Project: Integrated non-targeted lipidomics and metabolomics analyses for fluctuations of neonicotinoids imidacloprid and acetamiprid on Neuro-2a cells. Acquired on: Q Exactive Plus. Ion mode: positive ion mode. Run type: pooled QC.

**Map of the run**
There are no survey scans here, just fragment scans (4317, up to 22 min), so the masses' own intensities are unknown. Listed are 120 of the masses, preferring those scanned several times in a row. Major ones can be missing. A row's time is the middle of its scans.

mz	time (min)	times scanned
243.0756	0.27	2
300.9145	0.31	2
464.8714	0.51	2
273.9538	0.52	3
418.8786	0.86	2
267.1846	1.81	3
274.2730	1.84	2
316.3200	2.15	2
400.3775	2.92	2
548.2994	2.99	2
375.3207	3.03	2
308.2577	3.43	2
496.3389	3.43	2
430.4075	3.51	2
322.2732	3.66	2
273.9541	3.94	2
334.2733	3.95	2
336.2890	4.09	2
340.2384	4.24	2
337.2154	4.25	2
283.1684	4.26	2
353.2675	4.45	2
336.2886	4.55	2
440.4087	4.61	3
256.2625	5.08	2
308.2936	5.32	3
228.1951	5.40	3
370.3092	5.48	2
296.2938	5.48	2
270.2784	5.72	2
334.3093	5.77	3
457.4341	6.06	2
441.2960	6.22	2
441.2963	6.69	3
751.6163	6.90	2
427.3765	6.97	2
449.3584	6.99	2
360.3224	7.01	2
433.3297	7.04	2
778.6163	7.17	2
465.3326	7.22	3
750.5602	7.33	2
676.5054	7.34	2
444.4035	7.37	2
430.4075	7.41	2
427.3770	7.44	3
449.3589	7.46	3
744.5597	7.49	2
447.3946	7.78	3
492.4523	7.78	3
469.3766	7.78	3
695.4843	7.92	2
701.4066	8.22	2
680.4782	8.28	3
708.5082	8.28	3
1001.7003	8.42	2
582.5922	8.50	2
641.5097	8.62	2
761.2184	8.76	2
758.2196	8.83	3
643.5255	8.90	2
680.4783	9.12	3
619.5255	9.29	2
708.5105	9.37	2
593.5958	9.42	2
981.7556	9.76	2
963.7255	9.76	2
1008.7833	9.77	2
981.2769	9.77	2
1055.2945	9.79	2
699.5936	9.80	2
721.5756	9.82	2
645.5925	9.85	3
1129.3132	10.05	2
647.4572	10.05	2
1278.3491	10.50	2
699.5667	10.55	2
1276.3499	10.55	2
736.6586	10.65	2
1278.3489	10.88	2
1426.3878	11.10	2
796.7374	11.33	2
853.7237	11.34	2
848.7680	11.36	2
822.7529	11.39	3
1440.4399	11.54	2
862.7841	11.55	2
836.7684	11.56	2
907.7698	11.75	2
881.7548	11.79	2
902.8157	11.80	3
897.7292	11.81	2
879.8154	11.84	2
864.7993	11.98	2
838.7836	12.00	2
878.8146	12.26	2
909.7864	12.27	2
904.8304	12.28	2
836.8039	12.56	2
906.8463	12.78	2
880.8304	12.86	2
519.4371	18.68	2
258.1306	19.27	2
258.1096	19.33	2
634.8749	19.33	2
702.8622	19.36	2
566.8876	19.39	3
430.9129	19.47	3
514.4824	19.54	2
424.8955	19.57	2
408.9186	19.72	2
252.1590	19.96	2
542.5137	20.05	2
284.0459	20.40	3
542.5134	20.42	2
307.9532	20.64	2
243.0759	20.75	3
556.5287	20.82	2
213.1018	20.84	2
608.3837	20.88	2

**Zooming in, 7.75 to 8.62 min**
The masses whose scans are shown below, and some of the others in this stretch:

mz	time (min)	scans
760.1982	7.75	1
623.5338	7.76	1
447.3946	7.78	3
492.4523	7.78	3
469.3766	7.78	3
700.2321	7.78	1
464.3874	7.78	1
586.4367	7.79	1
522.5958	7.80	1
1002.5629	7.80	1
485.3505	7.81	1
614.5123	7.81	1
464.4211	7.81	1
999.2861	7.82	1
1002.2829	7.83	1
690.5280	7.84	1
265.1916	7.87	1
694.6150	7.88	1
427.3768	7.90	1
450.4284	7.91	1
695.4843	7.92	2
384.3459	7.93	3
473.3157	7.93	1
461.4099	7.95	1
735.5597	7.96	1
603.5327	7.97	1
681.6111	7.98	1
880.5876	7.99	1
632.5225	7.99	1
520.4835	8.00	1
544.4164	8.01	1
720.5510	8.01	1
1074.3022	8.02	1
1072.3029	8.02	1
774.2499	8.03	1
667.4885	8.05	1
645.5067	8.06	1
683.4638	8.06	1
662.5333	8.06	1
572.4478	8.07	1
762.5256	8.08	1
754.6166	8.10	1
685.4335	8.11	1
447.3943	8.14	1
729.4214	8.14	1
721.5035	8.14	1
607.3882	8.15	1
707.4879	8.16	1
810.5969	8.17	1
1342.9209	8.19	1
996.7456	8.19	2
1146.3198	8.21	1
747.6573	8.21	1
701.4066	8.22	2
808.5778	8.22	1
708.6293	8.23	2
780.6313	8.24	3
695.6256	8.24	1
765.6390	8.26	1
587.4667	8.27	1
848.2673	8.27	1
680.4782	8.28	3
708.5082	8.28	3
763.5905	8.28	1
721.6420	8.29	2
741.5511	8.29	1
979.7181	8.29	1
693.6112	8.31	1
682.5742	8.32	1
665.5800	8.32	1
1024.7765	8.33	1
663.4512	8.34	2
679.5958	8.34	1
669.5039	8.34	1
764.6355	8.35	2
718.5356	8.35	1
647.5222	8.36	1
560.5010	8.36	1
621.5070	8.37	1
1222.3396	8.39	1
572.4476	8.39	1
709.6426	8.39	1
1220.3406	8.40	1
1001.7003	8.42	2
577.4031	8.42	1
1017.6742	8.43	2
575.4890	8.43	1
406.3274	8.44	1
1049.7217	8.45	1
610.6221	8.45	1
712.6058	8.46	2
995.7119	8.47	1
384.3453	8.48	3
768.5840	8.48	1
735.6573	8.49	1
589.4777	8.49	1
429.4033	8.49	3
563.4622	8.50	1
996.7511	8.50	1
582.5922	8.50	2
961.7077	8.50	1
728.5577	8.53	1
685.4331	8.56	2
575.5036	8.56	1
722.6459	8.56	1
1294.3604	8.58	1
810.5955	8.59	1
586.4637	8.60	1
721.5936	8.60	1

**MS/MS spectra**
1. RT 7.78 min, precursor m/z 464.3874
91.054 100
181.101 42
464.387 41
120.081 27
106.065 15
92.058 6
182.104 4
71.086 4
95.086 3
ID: Ion formula C32H50NO+; adduct and structure open. Confidence 1.00.
Annotated peaks:
- 91.054 C7H7+
- 106.065 C7H8N+
- 120.081 C8H10N+
- 181.101 C14H13+
- 464.387 C32H50NO+ (precursor)

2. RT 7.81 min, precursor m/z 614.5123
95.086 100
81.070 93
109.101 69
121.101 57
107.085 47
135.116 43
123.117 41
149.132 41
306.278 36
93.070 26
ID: Tentative composition C39H68NO4+. This ion alone may not settle the call. Confidence 0.82.
Annotated peaks:
- 81.070 C6H9+
- 93.070 C7H9+
- 95.086 C7H11+
- 107.085 C8H11+
- 109.101 C8H13+
- 135.116 C10H15+
- 149.132 C11H17+
- 306.278 C20H36NO+

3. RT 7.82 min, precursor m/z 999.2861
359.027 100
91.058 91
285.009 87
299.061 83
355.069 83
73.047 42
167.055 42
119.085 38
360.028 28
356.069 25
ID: Reads as siloxane background ion. Confidence 0.95.

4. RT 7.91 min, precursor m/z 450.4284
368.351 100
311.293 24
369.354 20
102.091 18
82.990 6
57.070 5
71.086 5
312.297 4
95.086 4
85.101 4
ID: Ion formula C29H56NO2+; adduct and structure open. Confidence 0.97.
Annotated peaks:
- 57.070 C4H9+
- 71.086 C5H11+
- 95.086 C7H11+
- 102.091 C5H12NO+
- 311.293 C20H39O2+
- 368.351 C23H46NO2+ (loss of C6H10)

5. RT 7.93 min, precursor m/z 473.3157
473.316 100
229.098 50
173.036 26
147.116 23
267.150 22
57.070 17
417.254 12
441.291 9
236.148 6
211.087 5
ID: Likely formula C29H45O3P ([M+H]+, ion C29H46O3P+). Confidence 0.96.
Annotated peaks:
- 57.070 C4H9+
- 147.116 C11H15+
- 173.036 C7H10O3P+
- 229.098 C11H18O3P+
- 417.254 C25H38O3P+ (loss of C4H8)
- 473.316 C29H46O3P+ (precursor)

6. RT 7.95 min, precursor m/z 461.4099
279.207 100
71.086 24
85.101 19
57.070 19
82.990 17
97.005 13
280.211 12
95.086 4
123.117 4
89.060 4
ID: Fragments with one fitting formula: 85.101 C6H13+, 71.086 C5H11+. Tentative formulas, best first: C32H54Na+ 0.19. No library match.

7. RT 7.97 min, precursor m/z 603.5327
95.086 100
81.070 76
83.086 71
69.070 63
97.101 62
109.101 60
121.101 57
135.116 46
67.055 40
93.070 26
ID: Ion formula C39H71O4+; adduct and structure open. Confidence 1.00. Class: Glycerolipids.
Annotated peaks:
- 67.055 C5H7+
- 69.070 C5H9+
- 81.070 C6H9+
- 83.086 C6H11+
- 93.070 C7H9+
- 95.086 C7H11+
- 97.101 C7H13+
- 109.101 C8H13+
- 135.116 C10H15+

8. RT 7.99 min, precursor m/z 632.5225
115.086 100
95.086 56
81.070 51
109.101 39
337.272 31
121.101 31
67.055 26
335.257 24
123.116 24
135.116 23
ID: Lipid: DG 18:2_18:3 (C39H66O5, [M+NH4]+). Chain lengths come from the fragments; sn-positions and double-bond positions are open.
Annotated peaks:
- 67.055 C5H7+
- 81.070 C6H9+
- 95.086 C7H11+
- 109.101 C8H13+
- 135.116 C10H15+
- 335.257 C21H35O3+

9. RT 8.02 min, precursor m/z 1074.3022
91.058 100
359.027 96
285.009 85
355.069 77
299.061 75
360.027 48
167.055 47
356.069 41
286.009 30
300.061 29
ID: Reads as siloxane background ion. Confidence 0.95.

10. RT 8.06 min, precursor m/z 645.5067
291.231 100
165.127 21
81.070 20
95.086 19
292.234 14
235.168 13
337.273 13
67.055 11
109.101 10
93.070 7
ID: Likely formula C40H68O6 ([M+H]+, ion C40H69O6+). Confidence 0.97.
Annotated peaks:
- 67.055 C5H7+
- 81.070 C6H9+
- 93.070 C7H9+
- 95.086 C7H11+
- 109.101 C8H13+
- 165.127 C11H17O+
- 235.168 C15H23O2+
- 291.231 C19H31O2+
- 337.273 C21H37O3+

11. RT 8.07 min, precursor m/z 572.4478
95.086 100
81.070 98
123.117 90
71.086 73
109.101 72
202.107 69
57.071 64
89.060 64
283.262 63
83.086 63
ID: Fragments with one fitting formula: 109.101 C8H13+, 95.086 C7H11+, 89.060 C4H9O2+, 83.086 C6H11+, 81.070 C6H9+, 71.086 C5H11+. Often a marker: 89.060 (polyethylene glycol unit); isomers are possible. No confident formula. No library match.

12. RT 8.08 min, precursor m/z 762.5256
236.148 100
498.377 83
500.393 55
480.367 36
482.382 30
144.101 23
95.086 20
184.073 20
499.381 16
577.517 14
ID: Likely formula C40H76NO10P ([M+H]+, ion C40H77NO10P+). Confidence 0.97. Class: Glycerophospholipids.
Annotated peaks:
- 95.086 C7H11+
- 144.101 C7H14NO2+
- 184.073 C5H15NO4P+
- 236.148 C10H22NO5+
- 480.367 C28H50NO5+
- 482.382 C28H52NO5+
- 498.377 C28H52NO6+
- 500.393 C28H54NO6+
- 577.517 C37H69O4+

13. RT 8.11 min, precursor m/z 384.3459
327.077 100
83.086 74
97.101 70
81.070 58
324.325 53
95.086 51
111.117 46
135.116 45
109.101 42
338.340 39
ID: Ion formula C23H46NO3+; adduct and structure open. Confidence 0.99.
Annotated peaks:
- 81.070 C6H9+
- 83.086 C6H11+
- 95.086 C7H11+
- 97.101 C7H13+
- 109.101 C8H13+
- 111.117 C8H15+
- 135.116 C10H15+
- 324.325 C21H42NO+ (loss of C2H4O2)
- 338.340 C22H44NO+ (loss of CH2O2)

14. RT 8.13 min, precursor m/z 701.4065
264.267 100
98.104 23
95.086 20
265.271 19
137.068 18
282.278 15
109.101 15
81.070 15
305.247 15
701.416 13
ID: Tentative composition C42H63KO4P+. This ion alone may not settle the call. Much of the strong signal is not assigned to this ion.

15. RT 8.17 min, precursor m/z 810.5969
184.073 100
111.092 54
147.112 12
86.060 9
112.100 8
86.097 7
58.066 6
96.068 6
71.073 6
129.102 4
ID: PC 38:4, C46H84NO8P, [M+H]+; phosphatidylcholine by its class-specific fragments. Sum composition; the individual chains are not resolved.
Annotated peaks:
- 58.066 C3H8N+
- 86.060 C4H8NO+
- 86.097 C5H12N+
- 184.073 C5H15NO4P+

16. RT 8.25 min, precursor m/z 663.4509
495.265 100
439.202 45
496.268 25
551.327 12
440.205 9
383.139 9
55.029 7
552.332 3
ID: [M+H]+ of C42H63O4P, probably Tris(2,4-di-tert-butylphenyl)phosphate, CC(C)(C)c1ccc(OP(=O)(Oc2ccc(C(C)(C)C)cc2C(C)(C)C)Oc2ccc(C(C)(C)C)cc2C(C)(C)C)c(C(C)(C)C)c1. Confidence 0.82. Class: Organic phosphoric acids and derivatives.
Annotated peaks:
- 383.139 C22H24O4P+
- 439.202 C26H32O4P+
- 495.265 C30H40O4P+
- 551.327 C34H48O4P+
Candidates for C42H63O4P [M+H]+, with the chance of each:
- Tris(2,4-di-tert-butylphenyl)phosphate, CC(C)(C)c1ccc(OP(=O)(Oc2ccc(C(C)(C)C)cc2C(C)(C)C)Oc2ccc(C(C)(C)C)cc2C(C)(C)C)c(C(C)(C)C)c1 (0.82)
- not listed (0.18)

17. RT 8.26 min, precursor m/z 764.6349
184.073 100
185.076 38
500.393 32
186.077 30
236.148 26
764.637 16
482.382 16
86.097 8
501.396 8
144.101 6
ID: DGTS or DGTA betaine lipid; DGTS 36:2; C46H85NO7; [M+H]+.
Annotated peaks:
- 144.101 C7H14NO2+
- 236.148 C10H22NO5+
- 482.382 C28H52NO5+
- 500.393 C28H54NO6+
- 764.637 C46H86NO7+ (precursor)

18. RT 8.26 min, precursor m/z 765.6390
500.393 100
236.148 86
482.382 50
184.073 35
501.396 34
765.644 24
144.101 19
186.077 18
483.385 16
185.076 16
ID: No confident formula. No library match.

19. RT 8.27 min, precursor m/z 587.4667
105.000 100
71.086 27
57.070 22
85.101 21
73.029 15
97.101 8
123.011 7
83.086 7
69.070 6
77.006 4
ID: Tentative composition C34H67O5S+. Confidence 0.66.
Annotated peaks:
- 57.070 C4H9+
- 69.070 C5H9+
- 71.086 C5H11+
- 73.029 C3H5O2+
- 83.086 C6H11+
- 85.101 C6H13+
- 97.101 C7H13+
- 105.000 C3H5O2S+
- 123.011 C3H7O3S+
Candidates for C34H66O5S [M+H]+, with the chance of each:
- CCCCCCCCCCCCCCOC(=O)CC[S+]([O-])CCC(=O)OCCCCCCCCCCCCCC (in silico) (0.15)
- not listed (0.85)

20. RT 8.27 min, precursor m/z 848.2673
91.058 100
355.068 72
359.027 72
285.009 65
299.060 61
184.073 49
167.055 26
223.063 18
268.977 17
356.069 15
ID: Reads as siloxane background ion. Confidence 0.95.

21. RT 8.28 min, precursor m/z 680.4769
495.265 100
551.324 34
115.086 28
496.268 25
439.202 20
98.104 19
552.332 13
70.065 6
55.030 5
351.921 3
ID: Tentative composition C42H67NO4P+. This ion alone may not settle the call. Confidence 0.75.
Annotated peaks:
- 439.202 C26H32O4P+
- 495.265 C30H40O4P+

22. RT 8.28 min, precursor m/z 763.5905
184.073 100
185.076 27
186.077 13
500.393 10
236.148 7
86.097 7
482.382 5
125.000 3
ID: Tentative composition C41H84N2O8P+. Confidence 0.68.
Annotated peaks:
- 86.097 C5H12N+
- 184.073 C5H15NO4P+
- 236.148 C10H22NO5+
- 482.382 C28H52NO5+

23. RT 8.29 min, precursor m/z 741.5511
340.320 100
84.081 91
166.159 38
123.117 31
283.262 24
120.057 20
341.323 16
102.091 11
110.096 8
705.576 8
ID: Fragments with one fitting formula: 166.159 C11H20N+, 110.096 C7H12N+, 102.091 C5H12NO+, 84.081 C5H10N+. Often a marker: 84.081 (lysine or pipecolate immonium); isomers are possible. No confident formula. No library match.

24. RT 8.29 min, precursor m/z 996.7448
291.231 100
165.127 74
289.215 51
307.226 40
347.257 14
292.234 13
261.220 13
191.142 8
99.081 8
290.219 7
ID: Fragments with one fitting formula: 99.081 C6H11O+. No confident formula. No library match.

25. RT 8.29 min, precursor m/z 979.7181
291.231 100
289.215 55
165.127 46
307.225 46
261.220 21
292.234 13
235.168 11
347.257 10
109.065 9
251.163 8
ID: Fragments with one fitting formula: 109.065 C7H9O+. No confident formula. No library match.

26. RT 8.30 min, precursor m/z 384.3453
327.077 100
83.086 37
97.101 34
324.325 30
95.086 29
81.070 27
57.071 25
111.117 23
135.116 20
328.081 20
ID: Likely formula C23H45NO3 ([M+H]+, ion C23H46NO3+). Confidence 0.70.
Annotated peaks:
- 57.071 C4H9+
- 81.070 C6H9+
- 83.086 C6H11+
- 95.086 C7H11+
- 97.101 C7H13+
- 111.117 C8H15+
- 135.116 C10H15+

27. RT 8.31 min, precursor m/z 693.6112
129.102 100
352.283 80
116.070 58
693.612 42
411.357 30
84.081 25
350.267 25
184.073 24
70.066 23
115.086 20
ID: Likely formula C42H80N2O5 ([M+H]+, ion C42H81N2O5+). This scan alone may not settle the call. Confidence 0.82.
Annotated peaks:
- 70.066 C4H8N+
- 84.081 C5H10N+
- 115.086 C5H11N2O+
- 116.070 C5H10NO2+
- 129.102 C6H13N2O+
- 352.283 C21H38NO3+
- 411.357 C24H47N2O3+
- 693.612 C42H81N2O5+ (precursor)
Candidates for C42H80N2O5 [M+H]+, with the chance of each:
- CCCCCCCCC=CCCCCCCCC(=O)OC(CCCCCCCCCC)CCCCCCCC(=O)NC(CCCN)C(=O)O (0.12)
- CCCCCCCCC=CCCCCCCCC(=O)OC(CCCCCCCCCCCCCCCC)CC(=O)NC(CCCN)C(=O)O (in silico) (0.05)
- CCCCCCCCCCCCCCCC(CC(=O)NC(CCCN)C(=O)O)OC(=O)CCCCCCCCCC1CC1CCCCCC (0.04)
- not listed (0.79)

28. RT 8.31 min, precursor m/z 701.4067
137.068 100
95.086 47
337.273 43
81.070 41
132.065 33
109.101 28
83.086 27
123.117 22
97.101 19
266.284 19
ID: Tentative composition C42H63KO4P+. This ion alone may not settle the call. Confidence 0.80.
Annotated peaks:
- 81.070 C6H9+
- 83.086 C6H11+
- 95.086 C7H11+
- 97.101 C7H13+
- 109.101 C8H13+

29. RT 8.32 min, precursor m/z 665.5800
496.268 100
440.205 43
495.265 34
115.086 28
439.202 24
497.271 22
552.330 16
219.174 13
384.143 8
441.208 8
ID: Tentative composition C40H77N2O5+. The call may need more than this one scan. Much of the strong signal is not assigned to this ion.

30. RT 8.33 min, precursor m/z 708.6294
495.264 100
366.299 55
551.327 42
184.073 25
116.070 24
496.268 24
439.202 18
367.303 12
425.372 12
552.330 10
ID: Fragments with one fitting formula: 116.070 C5H10NO2+. No confident formula. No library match.

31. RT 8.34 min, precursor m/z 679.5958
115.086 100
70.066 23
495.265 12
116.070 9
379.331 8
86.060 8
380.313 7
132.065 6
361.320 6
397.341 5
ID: Likely formula C41H78N2O5 ([M+H]+, ion C41H79N2O5+). Confidence 0.99. Class: Carboxylic acids and derivatives.
Annotated peaks:
- 70.066 C4H8N+
- 86.060 C4H8NO+
- 115.086 C5H11N2O+
- 116.070 C5H10NO2+
- 132.065 C5H10NO3+
- 379.331 C23H43N2O2+
- 397.341 C23H45N2O3+
Candidates for C41H78N2O5 [M+H]+, with the chance of each:
- CCCCCCCCC=CCCCCCCCC(=O)OC(CCCCCCCCC)CCCCCCCC(=O)NC(CCCN)C(=O)O (0.08)
- CCCCCCCCC=CCCCCCCCC(=O)OC(CCCCCCCCCCCCCCC)CC(=O)NC(CCCN)C(=O)O (in silico) (0.08)
- CCCCCCCCC=CCCCCCCCC(=O)OC(CCCCCC)CCCCCCCCCCC(=O)NC(CCCN)C(=O)O (in silico) (0.04)
- CCCCCCCCCCC=CCCCC(CCCCCCCC(=O)NC(CCCN)C(=O)O)OC(=O)CCCCCCCCCCC (0.03)
- not listed (0.77)

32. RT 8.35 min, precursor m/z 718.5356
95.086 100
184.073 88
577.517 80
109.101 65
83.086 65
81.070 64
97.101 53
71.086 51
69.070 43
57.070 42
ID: Ion formula C39H77NO8P+; adduct and structure open. Confidence 1.00. Class: Glycerophospholipids.
Annotated peaks:
- 57.070 C4H9+
- 69.070 C5H9+
- 71.086 C5H11+
- 81.070 C6H9+
- 83.086 C6H11+
- 95.086 C7H11+
- 97.101 C7H13+
- 109.101 C8H13+
- 184.073 C5H15NO4P+
- 577.517 C37H69O4+

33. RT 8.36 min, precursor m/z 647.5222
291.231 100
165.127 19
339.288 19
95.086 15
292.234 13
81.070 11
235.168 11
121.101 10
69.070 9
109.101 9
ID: Tentative composition C40H71O6+. Confidence 0.69.
Annotated peaks:
- 69.070 C5H9+
- 81.070 C6H9+
- 95.086 C7H11+
- 109.101 C8H13+
- 165.127 C11H17O+
- 235.168 C15H23O2+
- 291.231 C19H31O2+
- 339.288 C21H39O3+

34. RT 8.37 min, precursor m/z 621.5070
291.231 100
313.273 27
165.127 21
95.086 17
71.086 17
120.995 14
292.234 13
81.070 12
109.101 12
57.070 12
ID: Likely formula C38H68O6 ([M+H]+, ion C38H69O6+). Confidence 0.98.
Annotated peaks:
- 57.070 C4H9+
- 71.086 C5H11+
- 81.070 C6H9+
- 95.086 C7H11+
- 109.101 C8H13+
- 165.127 C11H17O+
- 313.273 C19H37O3+

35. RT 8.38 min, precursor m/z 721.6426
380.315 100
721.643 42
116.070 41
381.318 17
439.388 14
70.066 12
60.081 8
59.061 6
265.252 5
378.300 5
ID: Tentative formulas, best first: C44H85N2O5+ 0.80. If C44H85N2O5+: fragments: 439.388 C26H51N2O3+, 380.315 C23H42NO3+, 378.300 C23H40NO3+, 265.252 C18H33O+, 116.070 C5H10NO2+, 70.066 C4H8N+, 60.081 C3H10N+, 59.061 C2H7N2+. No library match.

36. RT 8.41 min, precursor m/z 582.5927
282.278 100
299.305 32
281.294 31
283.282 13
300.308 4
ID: Tentative composition C36H76N3O2+.

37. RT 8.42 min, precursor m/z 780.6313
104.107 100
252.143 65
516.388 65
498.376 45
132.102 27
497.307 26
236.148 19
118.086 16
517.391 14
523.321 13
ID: Likely formula C46H85NO8 ([M+H]+, ion C46H86NO8+). Confidence 0.70.
Annotated peaks:
- 104.107 C5H14NO+
- 118.086 C5H12NO2+
- 132.102 C6H14NO2+
- 236.148 C10H22NO5+
- 252.143 C10H22NO6+
- 516.388 C28H54NO7+

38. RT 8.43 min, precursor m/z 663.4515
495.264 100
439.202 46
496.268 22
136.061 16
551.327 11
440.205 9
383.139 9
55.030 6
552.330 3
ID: [M+H]+ of C42H63O4P, probably Tris(2,4-di-tert-butylphenyl)phosphate, CC(C)(C)c1ccc(OP(=O)(Oc2ccc(C(C)(C)C)cc2C(C)(C)C)Oc2ccc(C(C)(C)C)cc2C(C)(C)C)c(C(C)(C)C)c1. Confidence 0.81.
Annotated peaks:
- 383.139 C22H24O4P+
- 439.202 C26H32O4P+
- 495.264 C30H40O4P+
- 551.327 C34H48O4P+
Candidates for C42H63O4P [M+H]+, with the chance of each:
- Tris(2,4-di-tert-butylphenyl)phosphate, CC(C)(C)c1ccc(OP(=O)(Oc2ccc(C(C)(C)C)cc2C(C)(C)C)Oc2ccc(C(C)(C)C)cc2C(C)(C)C)c(C(C)(C)C)c1 (0.81)
- not listed (0.19)

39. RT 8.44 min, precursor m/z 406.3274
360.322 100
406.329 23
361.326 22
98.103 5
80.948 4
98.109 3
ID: Tentative composition C23H45NNaO3+. This scan alone may not settle the call.

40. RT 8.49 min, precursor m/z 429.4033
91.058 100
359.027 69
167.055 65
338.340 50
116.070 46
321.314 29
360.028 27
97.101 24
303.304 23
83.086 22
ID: Tentative composition C25H53N2O3+. This scan alone may not settle the call. Confidence 0.72.
Annotated peaks:
- 83.086 C6H11+
- 97.101 C7H13+
- 116.070 C5H10NO2+
- 303.304 C22H39+
- 338.340 C22H44NO+ (loss of C3H9NO2)

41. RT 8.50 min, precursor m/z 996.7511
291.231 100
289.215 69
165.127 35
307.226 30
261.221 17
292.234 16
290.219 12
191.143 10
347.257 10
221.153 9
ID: Fragments with one fitting formula: 165.127 C11H17O+. No confident formula. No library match.

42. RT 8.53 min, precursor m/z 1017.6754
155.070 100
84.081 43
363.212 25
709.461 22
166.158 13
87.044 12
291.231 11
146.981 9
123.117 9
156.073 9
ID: Fragments with one fitting formula: 166.158 C11H20N+, 155.070 C8H11O3+, 87.044 C4H7O2+, 84.081 C5H10N+. Often a marker: 84.081 (lysine or pipecolate immonium); isomers are possible. No confident formula. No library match.

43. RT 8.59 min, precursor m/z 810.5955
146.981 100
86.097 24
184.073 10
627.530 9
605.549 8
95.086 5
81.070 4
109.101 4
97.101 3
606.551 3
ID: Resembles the [M+Na]+ spectrum of PC 34:1 (m/z 782.5670); the precursor differs by +C2H4. 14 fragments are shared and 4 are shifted. Likely C44H86NO8P, observed as [M+Na]+. Suggests C2H4 more (chain two carbons longer, or two methyls). The formula is firmer than the structure.
Annotated peaks:
- 81.070 C6H9+
- 86.097 C5H12N+
- 95.086 C7H11+
- 97.101 C7H13+
- 109.101 C8H13+
- 146.981 C2H5NaO4P+

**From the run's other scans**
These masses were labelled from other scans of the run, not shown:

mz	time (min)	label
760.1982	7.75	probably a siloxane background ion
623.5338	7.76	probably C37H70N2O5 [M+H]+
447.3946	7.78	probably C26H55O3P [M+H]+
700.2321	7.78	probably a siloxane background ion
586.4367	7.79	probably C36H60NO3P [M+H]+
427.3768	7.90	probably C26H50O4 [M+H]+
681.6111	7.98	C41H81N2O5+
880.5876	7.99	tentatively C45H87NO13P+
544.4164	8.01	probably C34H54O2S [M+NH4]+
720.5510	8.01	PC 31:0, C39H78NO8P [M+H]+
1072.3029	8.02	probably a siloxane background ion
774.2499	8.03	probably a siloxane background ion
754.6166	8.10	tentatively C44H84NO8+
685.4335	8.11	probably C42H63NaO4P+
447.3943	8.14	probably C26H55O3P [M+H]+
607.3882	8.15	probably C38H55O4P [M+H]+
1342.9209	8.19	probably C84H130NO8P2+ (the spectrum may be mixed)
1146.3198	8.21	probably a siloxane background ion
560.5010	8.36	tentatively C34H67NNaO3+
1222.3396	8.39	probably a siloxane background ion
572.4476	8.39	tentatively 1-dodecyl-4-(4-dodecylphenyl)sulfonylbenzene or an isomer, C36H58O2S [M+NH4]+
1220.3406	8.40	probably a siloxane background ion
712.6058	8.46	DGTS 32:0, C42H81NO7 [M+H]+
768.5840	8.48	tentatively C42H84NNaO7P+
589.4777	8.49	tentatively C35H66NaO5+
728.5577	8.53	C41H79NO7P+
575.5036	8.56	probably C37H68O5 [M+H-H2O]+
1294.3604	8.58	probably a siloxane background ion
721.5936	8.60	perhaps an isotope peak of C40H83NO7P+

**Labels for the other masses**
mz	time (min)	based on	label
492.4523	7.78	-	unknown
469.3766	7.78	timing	probably [M+Na]+ of the molecule that gives 447.3946 (C26H55O3P)
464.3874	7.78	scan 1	C32H50NO+
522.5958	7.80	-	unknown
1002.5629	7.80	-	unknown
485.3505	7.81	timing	probably [M+K]+ of the molecule that gives 447.3946 (C26H55O3P)
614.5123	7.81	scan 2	tentatively C39H68NO4+
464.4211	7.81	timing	probably [M+NH4]+ of the molecule that gives 447.3946 (C26H55O3P)
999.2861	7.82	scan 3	probably a siloxane background ion
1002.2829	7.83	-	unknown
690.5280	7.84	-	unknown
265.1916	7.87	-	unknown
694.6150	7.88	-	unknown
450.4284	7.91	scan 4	C29H56NO2+
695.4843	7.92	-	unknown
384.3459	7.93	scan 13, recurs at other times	C23H46NO3+ (perhaps background, or a peak's tail)
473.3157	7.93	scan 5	probably C29H45O3P [M+H]+
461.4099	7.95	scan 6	unknown
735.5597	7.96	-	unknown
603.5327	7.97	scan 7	C39H71O4+
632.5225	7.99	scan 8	DG 18:2_18:3, C39H66O5 [M+NH4]+
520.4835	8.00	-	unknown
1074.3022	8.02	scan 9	probably a siloxane background ion
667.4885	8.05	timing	probably [M+Na]+ of the molecule that gives 645.5067 (C40H68O6)
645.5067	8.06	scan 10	probably C40H68O6 [M+H]+
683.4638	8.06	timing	probably [M+K]+ of the molecule that gives 645.5067 (C40H68O6)
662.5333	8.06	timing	probably [M+NH4]+ of the molecule that gives 645.5067 (C40H68O6)
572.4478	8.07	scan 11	unknown
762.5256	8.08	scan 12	probably C40H76NO10P [M+H]+
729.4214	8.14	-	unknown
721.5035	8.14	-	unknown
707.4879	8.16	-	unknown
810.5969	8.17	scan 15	PC 38:4, C46H84NO8P [M+H]+
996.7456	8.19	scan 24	unknown
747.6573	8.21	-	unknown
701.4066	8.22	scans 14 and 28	tentatively C42H63KO4P+ (the spectrum may be mixed)
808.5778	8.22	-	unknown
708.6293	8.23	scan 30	unknown
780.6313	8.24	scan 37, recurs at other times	probably C46H85NO8 [M+H]+ (perhaps background, or a peak's tail)
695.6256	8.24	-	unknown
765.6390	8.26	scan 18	unknown
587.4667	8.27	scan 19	tentatively C34H67O5S+
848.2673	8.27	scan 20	probably a siloxane background ion
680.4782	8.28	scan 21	tentatively C42H67NO4P+
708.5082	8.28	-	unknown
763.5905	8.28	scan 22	tentatively C41H84N2O8P+
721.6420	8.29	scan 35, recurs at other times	unknown (perhaps background, or a peak's tail)
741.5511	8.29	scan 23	unknown
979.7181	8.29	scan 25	unknown
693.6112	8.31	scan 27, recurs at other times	probably C42H80N2O5 [M+H]+ (perhaps background, or a peak's tail)
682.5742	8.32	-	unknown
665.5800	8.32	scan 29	tentatively C40H77N2O5+ (the spectrum may be mixed)
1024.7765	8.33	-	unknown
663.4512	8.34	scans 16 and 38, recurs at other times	likely Tris(2,4-di-tert-butylphenyl)phosphate, C42H63O4P [M+H]+, usually a lab contaminant (perhaps background, or a peak's tail)
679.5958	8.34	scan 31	probably C41H78N2O5 [M+H]+
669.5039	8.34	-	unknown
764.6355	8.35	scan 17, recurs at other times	DGTS 36:2, C46H85NO7 [M+H]+ (perhaps background, or a peak's tail)
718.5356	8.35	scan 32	C39H77NO8P+
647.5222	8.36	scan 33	tentatively C40H71O6+
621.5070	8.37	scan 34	probably C38H68O6 [M+H]+
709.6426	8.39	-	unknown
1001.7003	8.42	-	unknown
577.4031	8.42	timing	probably [M+Na]+ of the molecule that gives 572.4476 (tentatively 1-dodecyl-4-(4-dodecylphenyl)sulfonylbenzene or an isomer)
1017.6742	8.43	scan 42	unknown
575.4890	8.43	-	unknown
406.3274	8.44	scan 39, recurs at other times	tentatively C23H45NNaO3+ (perhaps background, or a peak's tail)
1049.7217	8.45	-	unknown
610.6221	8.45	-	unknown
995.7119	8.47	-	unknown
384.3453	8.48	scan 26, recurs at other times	probably C23H45NO3 [M+H]+ (perhaps background, or a peak's tail)
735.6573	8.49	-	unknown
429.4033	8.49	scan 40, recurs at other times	tentatively C25H53N2O3+ (perhaps background, or a peak's tail)
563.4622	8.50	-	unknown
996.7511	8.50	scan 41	unknown
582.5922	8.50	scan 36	tentatively C36H76N3O2+
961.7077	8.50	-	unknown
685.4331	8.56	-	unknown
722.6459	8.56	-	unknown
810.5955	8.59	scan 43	probably C44H86NO8P [M+Na]+
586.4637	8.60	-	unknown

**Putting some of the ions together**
- At 7.78 min, 4 masses probably come from one molecule, C26H55O3P: 447.3946 [M+H]+, 469.3766 [M+Na]+, 464.4211 [M+NH4]+ and 485.3505 [M+K]+.
- At 8.06 min, 4 masses probably come from one molecule, C40H68O6: 645.5067 [M+H]+, 667.4885 [M+Na]+, 662.5333 [M+NH4]+ and 683.4638 [M+K]+.
- At 8.39 min, 2 masses probably come from one molecule, tentatively 1-dodecyl-4-(4-dodecylphenyl)sulfonylbenzene or an isomer (C36H58O2S): 572.4476 [M+NH4]+ and 577.4031 [M+Na]+.